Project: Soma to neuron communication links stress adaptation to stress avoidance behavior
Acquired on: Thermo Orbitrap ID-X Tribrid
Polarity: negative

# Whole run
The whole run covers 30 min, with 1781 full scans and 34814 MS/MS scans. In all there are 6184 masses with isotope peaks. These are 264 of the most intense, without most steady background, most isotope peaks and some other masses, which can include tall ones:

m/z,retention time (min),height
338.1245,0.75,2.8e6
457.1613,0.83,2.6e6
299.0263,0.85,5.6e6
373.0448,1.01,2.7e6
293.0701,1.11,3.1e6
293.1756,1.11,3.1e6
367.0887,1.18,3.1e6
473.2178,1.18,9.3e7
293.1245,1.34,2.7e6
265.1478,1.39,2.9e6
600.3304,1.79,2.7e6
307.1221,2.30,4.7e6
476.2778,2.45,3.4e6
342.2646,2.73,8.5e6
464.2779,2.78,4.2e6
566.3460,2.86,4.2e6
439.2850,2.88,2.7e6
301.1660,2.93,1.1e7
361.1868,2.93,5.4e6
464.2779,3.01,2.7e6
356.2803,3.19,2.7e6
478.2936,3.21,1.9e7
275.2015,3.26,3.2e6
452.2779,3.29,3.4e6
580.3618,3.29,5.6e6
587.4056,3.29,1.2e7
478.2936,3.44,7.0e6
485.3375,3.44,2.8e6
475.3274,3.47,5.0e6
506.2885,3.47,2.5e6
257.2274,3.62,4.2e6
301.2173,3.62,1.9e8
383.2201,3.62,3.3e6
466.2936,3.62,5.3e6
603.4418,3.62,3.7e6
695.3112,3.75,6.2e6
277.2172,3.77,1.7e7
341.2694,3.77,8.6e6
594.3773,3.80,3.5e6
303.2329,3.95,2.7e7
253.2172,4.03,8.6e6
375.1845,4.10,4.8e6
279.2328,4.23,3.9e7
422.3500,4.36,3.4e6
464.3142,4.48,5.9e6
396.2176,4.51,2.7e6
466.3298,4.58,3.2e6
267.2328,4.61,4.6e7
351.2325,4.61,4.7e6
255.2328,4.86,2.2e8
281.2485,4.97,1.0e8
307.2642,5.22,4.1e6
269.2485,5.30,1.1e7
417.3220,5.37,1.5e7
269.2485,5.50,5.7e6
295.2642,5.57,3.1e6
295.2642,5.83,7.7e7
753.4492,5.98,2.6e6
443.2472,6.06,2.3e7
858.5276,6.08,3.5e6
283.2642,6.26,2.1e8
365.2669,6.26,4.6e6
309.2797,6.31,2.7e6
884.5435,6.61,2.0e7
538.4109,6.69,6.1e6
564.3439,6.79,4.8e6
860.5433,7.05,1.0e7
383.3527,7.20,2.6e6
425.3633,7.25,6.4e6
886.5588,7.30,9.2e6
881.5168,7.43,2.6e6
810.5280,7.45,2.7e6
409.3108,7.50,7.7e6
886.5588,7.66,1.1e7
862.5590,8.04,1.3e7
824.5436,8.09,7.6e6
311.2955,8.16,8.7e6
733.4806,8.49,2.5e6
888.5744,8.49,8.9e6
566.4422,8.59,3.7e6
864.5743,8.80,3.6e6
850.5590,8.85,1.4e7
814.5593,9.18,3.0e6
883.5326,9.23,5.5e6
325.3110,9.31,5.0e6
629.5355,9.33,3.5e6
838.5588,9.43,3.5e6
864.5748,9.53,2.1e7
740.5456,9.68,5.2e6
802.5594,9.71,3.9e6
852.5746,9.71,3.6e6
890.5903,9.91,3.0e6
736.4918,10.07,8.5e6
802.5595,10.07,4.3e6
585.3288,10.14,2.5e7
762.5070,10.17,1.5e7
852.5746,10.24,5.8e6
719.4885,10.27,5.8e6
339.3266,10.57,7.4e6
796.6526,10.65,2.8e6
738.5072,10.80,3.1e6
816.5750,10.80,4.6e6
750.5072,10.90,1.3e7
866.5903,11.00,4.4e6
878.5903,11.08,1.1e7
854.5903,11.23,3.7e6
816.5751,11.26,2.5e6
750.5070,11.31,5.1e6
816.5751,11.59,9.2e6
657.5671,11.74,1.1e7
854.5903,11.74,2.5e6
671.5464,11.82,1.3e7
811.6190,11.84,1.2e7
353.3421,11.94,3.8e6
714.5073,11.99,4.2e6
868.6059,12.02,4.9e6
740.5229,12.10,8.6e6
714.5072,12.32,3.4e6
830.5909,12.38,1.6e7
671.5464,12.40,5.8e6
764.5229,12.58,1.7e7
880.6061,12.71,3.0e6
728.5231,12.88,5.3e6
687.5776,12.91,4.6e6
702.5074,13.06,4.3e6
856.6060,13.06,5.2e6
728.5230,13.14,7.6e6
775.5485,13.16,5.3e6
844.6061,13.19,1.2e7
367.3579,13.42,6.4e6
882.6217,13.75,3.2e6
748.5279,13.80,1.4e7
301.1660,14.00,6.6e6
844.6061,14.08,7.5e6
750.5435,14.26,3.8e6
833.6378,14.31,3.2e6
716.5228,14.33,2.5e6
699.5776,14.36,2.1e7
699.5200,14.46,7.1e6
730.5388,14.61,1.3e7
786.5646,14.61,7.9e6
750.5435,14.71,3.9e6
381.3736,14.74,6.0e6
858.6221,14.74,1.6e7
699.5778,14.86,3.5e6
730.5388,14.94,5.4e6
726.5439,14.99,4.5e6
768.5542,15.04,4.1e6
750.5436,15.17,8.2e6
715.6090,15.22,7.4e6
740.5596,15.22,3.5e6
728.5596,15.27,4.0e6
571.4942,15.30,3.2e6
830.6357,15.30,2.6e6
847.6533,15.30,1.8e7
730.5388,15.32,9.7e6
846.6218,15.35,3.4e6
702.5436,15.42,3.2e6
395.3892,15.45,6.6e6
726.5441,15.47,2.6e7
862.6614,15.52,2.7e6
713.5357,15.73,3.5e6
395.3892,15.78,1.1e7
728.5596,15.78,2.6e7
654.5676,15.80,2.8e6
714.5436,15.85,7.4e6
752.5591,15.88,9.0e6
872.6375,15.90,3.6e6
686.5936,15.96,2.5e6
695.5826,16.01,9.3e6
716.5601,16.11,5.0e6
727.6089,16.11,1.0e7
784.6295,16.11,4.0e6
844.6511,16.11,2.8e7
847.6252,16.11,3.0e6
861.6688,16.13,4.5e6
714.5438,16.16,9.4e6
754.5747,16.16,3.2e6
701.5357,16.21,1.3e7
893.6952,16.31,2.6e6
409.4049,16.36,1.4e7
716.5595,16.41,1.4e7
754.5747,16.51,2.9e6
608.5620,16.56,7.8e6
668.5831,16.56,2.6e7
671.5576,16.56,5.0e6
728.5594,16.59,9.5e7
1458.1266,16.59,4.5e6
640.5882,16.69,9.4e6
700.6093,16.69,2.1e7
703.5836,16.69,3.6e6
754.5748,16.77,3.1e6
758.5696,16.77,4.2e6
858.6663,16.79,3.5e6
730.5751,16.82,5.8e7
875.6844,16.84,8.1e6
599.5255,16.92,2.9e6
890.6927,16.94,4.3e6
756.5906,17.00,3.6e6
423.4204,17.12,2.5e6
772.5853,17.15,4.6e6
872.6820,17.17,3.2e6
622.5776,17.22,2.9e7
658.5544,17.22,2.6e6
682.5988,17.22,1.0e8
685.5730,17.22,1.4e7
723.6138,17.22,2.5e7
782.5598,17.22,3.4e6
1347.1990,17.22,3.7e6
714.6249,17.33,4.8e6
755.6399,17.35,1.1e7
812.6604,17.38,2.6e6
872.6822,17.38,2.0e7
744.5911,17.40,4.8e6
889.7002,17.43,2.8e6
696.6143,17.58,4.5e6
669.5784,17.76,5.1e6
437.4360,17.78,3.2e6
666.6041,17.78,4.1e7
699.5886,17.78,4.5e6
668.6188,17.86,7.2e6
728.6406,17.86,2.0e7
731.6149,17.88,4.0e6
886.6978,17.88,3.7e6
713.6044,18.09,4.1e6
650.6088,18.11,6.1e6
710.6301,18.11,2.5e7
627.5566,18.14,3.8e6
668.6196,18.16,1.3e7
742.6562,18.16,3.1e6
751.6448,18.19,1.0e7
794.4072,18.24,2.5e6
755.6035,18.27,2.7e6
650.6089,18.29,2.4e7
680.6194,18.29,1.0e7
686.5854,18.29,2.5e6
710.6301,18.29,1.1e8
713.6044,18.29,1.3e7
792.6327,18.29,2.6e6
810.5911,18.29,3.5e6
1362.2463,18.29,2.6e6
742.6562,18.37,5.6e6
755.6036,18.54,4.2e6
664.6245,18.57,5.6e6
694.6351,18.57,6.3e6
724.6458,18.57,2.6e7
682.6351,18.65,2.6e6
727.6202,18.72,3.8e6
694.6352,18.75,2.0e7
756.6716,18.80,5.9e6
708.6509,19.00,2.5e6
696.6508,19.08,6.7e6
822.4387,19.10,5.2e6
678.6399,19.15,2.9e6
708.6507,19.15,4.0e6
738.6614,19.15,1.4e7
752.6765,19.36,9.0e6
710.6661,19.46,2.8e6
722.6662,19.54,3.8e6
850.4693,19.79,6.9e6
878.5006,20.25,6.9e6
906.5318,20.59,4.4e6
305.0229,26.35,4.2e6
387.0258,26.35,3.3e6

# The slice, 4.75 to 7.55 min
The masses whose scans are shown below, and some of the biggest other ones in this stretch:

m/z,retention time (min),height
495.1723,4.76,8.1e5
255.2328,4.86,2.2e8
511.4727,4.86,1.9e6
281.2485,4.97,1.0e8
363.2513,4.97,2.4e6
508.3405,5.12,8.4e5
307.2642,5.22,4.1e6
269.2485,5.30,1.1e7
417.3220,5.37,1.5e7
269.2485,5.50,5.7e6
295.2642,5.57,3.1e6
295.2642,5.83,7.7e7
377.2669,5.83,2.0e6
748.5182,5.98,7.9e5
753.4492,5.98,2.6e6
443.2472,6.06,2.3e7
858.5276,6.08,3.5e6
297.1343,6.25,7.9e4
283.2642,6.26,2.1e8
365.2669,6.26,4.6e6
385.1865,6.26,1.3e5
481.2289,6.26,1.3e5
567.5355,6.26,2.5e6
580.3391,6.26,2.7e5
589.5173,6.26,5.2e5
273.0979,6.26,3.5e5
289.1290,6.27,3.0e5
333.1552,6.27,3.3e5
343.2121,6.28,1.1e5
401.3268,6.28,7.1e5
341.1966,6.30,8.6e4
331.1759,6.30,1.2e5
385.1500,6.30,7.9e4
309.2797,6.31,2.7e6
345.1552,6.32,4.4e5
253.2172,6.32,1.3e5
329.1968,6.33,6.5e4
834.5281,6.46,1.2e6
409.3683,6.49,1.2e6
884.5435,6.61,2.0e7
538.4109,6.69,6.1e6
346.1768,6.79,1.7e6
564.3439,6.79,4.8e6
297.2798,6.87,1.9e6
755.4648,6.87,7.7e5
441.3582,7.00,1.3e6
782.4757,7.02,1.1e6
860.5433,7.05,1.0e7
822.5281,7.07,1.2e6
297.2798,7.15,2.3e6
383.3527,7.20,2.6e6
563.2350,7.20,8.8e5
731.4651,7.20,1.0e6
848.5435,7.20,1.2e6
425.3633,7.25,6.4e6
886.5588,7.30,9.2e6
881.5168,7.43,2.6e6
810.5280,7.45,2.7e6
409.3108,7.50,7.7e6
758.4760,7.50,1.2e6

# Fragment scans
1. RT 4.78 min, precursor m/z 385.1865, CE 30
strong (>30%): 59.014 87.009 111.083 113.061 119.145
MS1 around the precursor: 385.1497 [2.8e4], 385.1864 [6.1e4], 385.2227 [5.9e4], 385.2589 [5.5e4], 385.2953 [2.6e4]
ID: Best ion formula, uncertain: C19H29O8-. The spectrum may be mixed.
Annotated peaks: 113.061 C6H9O2-; 87.009 C3H3O3-; 59.014 C2H3O2-

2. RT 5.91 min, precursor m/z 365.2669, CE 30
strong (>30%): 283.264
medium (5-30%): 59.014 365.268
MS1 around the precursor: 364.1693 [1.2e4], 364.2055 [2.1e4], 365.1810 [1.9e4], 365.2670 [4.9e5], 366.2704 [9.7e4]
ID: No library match. Ranked ion formulas (unconfirmed): C20H36F3O2-, score 0.22.

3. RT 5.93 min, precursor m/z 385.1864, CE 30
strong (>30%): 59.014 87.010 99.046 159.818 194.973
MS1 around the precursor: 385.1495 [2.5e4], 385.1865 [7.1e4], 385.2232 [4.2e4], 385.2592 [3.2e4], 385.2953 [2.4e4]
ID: Best ion formula, uncertain: C19H29O8-. The spectrum may be mixed.
Annotated peaks: 99.046 C5H7O2-; 59.014 C2H3O2-

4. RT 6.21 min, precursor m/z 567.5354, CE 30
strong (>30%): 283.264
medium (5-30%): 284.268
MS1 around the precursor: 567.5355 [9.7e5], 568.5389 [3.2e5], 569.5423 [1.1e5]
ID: Composition C36H71O4-; not identified further.
Annotated peaks: 283.264 C18H35O2-

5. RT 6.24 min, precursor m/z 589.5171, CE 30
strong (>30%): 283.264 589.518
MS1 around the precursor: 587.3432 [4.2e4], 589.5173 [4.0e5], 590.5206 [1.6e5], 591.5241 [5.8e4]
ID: Composition C36H70NaO4-; not identified further. Another ion of the same compound would help confirm this.
Annotated peaks: 589.518 precursor; 283.264 C18H35O2-

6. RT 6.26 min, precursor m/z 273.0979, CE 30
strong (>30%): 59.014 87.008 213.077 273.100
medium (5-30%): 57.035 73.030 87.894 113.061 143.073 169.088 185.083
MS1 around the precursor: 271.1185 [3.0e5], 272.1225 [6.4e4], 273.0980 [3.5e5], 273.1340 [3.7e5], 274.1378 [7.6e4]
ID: Composition C12H17O7-; not identified further.
Annotated peaks: 273.100 precursor; 213.077 C10H13O5- loss of C2H4O2; 185.083 C9H13O4- loss of C3H4O3; 169.088 C9H13O3-; 113.061 C6H9O2-; 87.008 C3H3O3-; 73.030 C3H5O2-; 59.014 C2H3O2-; 57.035 C3H5O-

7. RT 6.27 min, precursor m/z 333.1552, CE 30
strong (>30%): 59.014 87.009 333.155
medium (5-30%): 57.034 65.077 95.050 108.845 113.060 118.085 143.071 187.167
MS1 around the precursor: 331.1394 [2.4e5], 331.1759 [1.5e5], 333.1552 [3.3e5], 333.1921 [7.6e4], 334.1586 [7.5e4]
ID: Composition C15H25O8-; not identified further.
Annotated peaks: 333.155 precursor; 143.071 C7H11O3-; 113.060 C6H9O2-; 95.050 C6H7O-; 87.009 C3H3O3-; 59.014 C2H3O2-; 57.034 C3H5O-

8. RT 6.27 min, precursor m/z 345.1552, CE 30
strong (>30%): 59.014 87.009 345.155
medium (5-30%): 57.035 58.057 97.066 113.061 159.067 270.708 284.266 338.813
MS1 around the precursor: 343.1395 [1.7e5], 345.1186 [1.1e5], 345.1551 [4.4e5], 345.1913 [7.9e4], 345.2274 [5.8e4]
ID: Composition C16H25O8-; not identified further.
Annotated peaks: 345.155 precursor; 159.067 C7H11O4-; 113.061 C6H9O2-; 97.066 C6H9O-; 87.009 C3H3O3-; 59.014 C2H3O2-; 57.035 C3H5O-

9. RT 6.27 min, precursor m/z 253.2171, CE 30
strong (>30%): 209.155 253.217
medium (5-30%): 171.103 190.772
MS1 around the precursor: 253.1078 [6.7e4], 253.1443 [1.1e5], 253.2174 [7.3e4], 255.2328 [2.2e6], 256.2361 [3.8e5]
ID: C16H29O2-; most likely C16H30O2 as [M-H]-. No structure assigned. The spectrum may be mixed.
Annotated peaks: 253.217 precursor; 209.155 C13H21O2- loss of C3H8

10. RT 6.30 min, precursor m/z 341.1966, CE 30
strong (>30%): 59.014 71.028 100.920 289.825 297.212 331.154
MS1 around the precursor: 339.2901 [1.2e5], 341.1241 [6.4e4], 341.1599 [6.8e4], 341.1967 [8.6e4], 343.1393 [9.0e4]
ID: Best ion formula, uncertain: C18H29O6-. The spectrum may be mixed.

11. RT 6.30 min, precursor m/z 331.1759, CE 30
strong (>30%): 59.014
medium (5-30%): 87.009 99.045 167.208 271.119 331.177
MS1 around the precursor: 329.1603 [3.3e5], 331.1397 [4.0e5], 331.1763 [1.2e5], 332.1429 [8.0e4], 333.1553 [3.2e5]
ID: Composition C16H27O7-; not identified further.
Annotated peaks: 331.177 precursor; 271.119 C13H19O6- loss of C3H8O; 99.045 C5H7O2-; 87.009 C3H3O3-; 59.014 C2H3O2-

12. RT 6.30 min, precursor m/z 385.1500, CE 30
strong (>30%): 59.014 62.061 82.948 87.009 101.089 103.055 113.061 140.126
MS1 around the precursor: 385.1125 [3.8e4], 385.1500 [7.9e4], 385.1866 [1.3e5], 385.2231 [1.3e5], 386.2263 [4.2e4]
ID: Best ion formula, uncertain: C18H25O9-. The spectrum may be mixed.
Annotated peaks: 113.061 C6H9O2-; 103.055 C8H7-; 87.009 C3H3O3-; 59.014 C2H3O2-

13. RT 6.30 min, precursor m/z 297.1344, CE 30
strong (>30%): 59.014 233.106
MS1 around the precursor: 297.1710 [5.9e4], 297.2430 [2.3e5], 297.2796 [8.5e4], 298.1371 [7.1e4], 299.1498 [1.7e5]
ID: Composition C15H21O6-; not identified further. This scan alone may not settle the call.
Annotated peaks: 59.014 C2H3O2-

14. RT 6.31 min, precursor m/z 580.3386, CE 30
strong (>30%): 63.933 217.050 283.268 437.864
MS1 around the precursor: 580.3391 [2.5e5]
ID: Best ion formula, uncertain: C33H46N3O6-. This scan alone may not settle the call. Much of the strong signal is not assigned to this ion.

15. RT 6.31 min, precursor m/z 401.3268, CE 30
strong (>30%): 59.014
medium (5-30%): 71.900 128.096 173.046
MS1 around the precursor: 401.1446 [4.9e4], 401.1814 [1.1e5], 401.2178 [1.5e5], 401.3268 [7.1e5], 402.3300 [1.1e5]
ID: Best ion formula, uncertain: C23H45O5-.
Annotated peaks: 59.014 C2H3O2-

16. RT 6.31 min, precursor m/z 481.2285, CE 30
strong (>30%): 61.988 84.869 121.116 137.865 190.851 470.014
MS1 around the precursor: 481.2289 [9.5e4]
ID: Best ion formula, uncertain: C21H37O12-. Another ion of the same compound would help confirm this. Much of the strong signal is not assigned to this ion.

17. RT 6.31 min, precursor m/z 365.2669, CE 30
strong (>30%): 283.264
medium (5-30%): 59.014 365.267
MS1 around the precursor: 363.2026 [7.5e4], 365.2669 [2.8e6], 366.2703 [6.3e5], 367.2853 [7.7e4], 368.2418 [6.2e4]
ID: Composition C20H38NaO4-; not identified further. Another ion of the same compound would help confirm this.
Annotated peaks: 365.267 precursor; 283.264 C18H35O2- loss of C2H3NaO2; 59.014 C2H3O2-

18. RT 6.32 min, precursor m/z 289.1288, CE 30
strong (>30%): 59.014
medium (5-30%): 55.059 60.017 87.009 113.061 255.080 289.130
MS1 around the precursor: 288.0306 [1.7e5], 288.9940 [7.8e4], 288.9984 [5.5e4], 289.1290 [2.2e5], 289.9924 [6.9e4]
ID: Best ion formula, uncertain: C13H21O7-.
Annotated peaks: 289.130 precursor; 113.061 C6H9O2-; 87.009 C3H3O3-; 59.014 C2H3O2-

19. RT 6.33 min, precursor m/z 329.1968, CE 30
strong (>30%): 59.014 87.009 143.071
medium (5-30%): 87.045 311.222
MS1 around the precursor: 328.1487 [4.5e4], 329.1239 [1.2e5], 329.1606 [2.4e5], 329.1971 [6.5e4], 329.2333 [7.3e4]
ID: Composition C17H29O6-; not identified further.
Annotated peaks: 143.071 C7H11O3-; 87.045 C4H7O2-; 87.009 C3H3O3-; 59.014 C2H3O2-

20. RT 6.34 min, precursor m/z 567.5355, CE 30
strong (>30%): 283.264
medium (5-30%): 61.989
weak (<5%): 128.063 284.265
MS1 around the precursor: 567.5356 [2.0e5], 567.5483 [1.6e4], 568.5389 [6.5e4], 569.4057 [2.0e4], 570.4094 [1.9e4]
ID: Composition C36H71O4-; not identified further.
Annotated peaks: 283.264 C18H35O2-

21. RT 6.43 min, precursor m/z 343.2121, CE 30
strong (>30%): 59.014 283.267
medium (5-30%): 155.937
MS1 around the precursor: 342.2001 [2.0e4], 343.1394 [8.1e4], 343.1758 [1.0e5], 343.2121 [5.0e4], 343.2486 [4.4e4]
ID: Composition C18H31O6-; not identified further.
Annotated peaks: 59.014 C2H3O2-

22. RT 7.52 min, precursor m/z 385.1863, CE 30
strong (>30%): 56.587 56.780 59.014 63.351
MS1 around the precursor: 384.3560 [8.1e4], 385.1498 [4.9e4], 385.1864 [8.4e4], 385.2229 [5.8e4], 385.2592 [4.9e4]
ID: Composition C19H29O8-; not identified further. This scan alone may not settle the call. The spectrum may be mixed.

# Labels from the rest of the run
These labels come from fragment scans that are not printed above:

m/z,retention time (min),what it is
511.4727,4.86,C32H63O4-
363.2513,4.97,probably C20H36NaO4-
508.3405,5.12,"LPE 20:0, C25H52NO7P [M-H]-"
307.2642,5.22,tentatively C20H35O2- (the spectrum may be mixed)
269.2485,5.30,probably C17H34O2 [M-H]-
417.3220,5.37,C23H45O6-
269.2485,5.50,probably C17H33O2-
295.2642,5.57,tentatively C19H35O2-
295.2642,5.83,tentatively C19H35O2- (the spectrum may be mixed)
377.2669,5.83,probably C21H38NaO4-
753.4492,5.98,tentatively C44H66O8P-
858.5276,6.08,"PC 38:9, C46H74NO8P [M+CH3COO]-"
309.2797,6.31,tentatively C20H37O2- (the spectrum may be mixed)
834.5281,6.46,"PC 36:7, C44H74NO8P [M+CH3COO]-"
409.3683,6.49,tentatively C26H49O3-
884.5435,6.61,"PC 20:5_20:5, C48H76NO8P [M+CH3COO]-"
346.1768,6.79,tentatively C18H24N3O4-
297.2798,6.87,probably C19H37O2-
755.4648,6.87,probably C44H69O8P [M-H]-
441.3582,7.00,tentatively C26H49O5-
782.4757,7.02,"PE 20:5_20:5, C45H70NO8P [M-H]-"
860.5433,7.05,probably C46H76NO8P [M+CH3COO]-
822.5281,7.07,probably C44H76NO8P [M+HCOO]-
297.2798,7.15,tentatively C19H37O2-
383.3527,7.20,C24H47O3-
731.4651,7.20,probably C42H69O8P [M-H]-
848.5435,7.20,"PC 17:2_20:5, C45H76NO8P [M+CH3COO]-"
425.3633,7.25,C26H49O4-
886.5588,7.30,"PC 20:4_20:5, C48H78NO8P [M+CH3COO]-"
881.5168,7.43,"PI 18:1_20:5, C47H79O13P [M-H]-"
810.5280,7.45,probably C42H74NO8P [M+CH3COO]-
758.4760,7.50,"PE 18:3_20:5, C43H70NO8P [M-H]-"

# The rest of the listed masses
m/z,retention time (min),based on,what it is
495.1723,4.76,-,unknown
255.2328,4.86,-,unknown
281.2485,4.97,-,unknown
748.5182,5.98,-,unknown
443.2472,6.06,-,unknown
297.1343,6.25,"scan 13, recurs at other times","probably C15H21O6- (perhaps background, or a peak's tail)"
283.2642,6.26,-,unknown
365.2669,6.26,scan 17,probably C20H38NaO4-
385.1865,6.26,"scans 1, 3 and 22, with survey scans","probably an isotope peak of 383.1894, and not the ion that its scan alone suggests"
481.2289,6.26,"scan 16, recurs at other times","tentatively C21H37O12- (the spectrum may be mixed) (perhaps background, or a peak's tail)"
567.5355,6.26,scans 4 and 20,C36H71O4-
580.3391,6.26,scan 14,tentatively C33H46N3O6- (the spectrum may be mixed)
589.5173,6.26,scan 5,probably C36H70NaO4-
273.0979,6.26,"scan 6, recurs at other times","C12H17O7- (perhaps background, or a peak's tail)"
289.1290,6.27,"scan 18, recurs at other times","tentatively C13H21O7- (perhaps background, or a peak's tail)"
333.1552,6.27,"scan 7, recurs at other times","C15H25O8- (perhaps background, or a peak's tail)"
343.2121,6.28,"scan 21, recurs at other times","C18H31O6- (perhaps background, or a peak's tail)"
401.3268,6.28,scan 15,tentatively C23H45O5-
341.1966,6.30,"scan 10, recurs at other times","tentatively C18H29O6- (the spectrum may be mixed) (perhaps background, or a peak's tail)"
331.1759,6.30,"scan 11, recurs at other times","C16H27O7- (perhaps background, or a peak's tail)"
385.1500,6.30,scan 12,tentatively C18H25O9- (the spectrum may be mixed)
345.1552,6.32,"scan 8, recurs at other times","C16H25O8- (perhaps background, or a peak's tail)"
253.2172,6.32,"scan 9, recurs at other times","probably C16H30O2 [M-H]- (the spectrum may be mixed) (perhaps background, or a peak's tail)"
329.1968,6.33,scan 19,C17H29O6-
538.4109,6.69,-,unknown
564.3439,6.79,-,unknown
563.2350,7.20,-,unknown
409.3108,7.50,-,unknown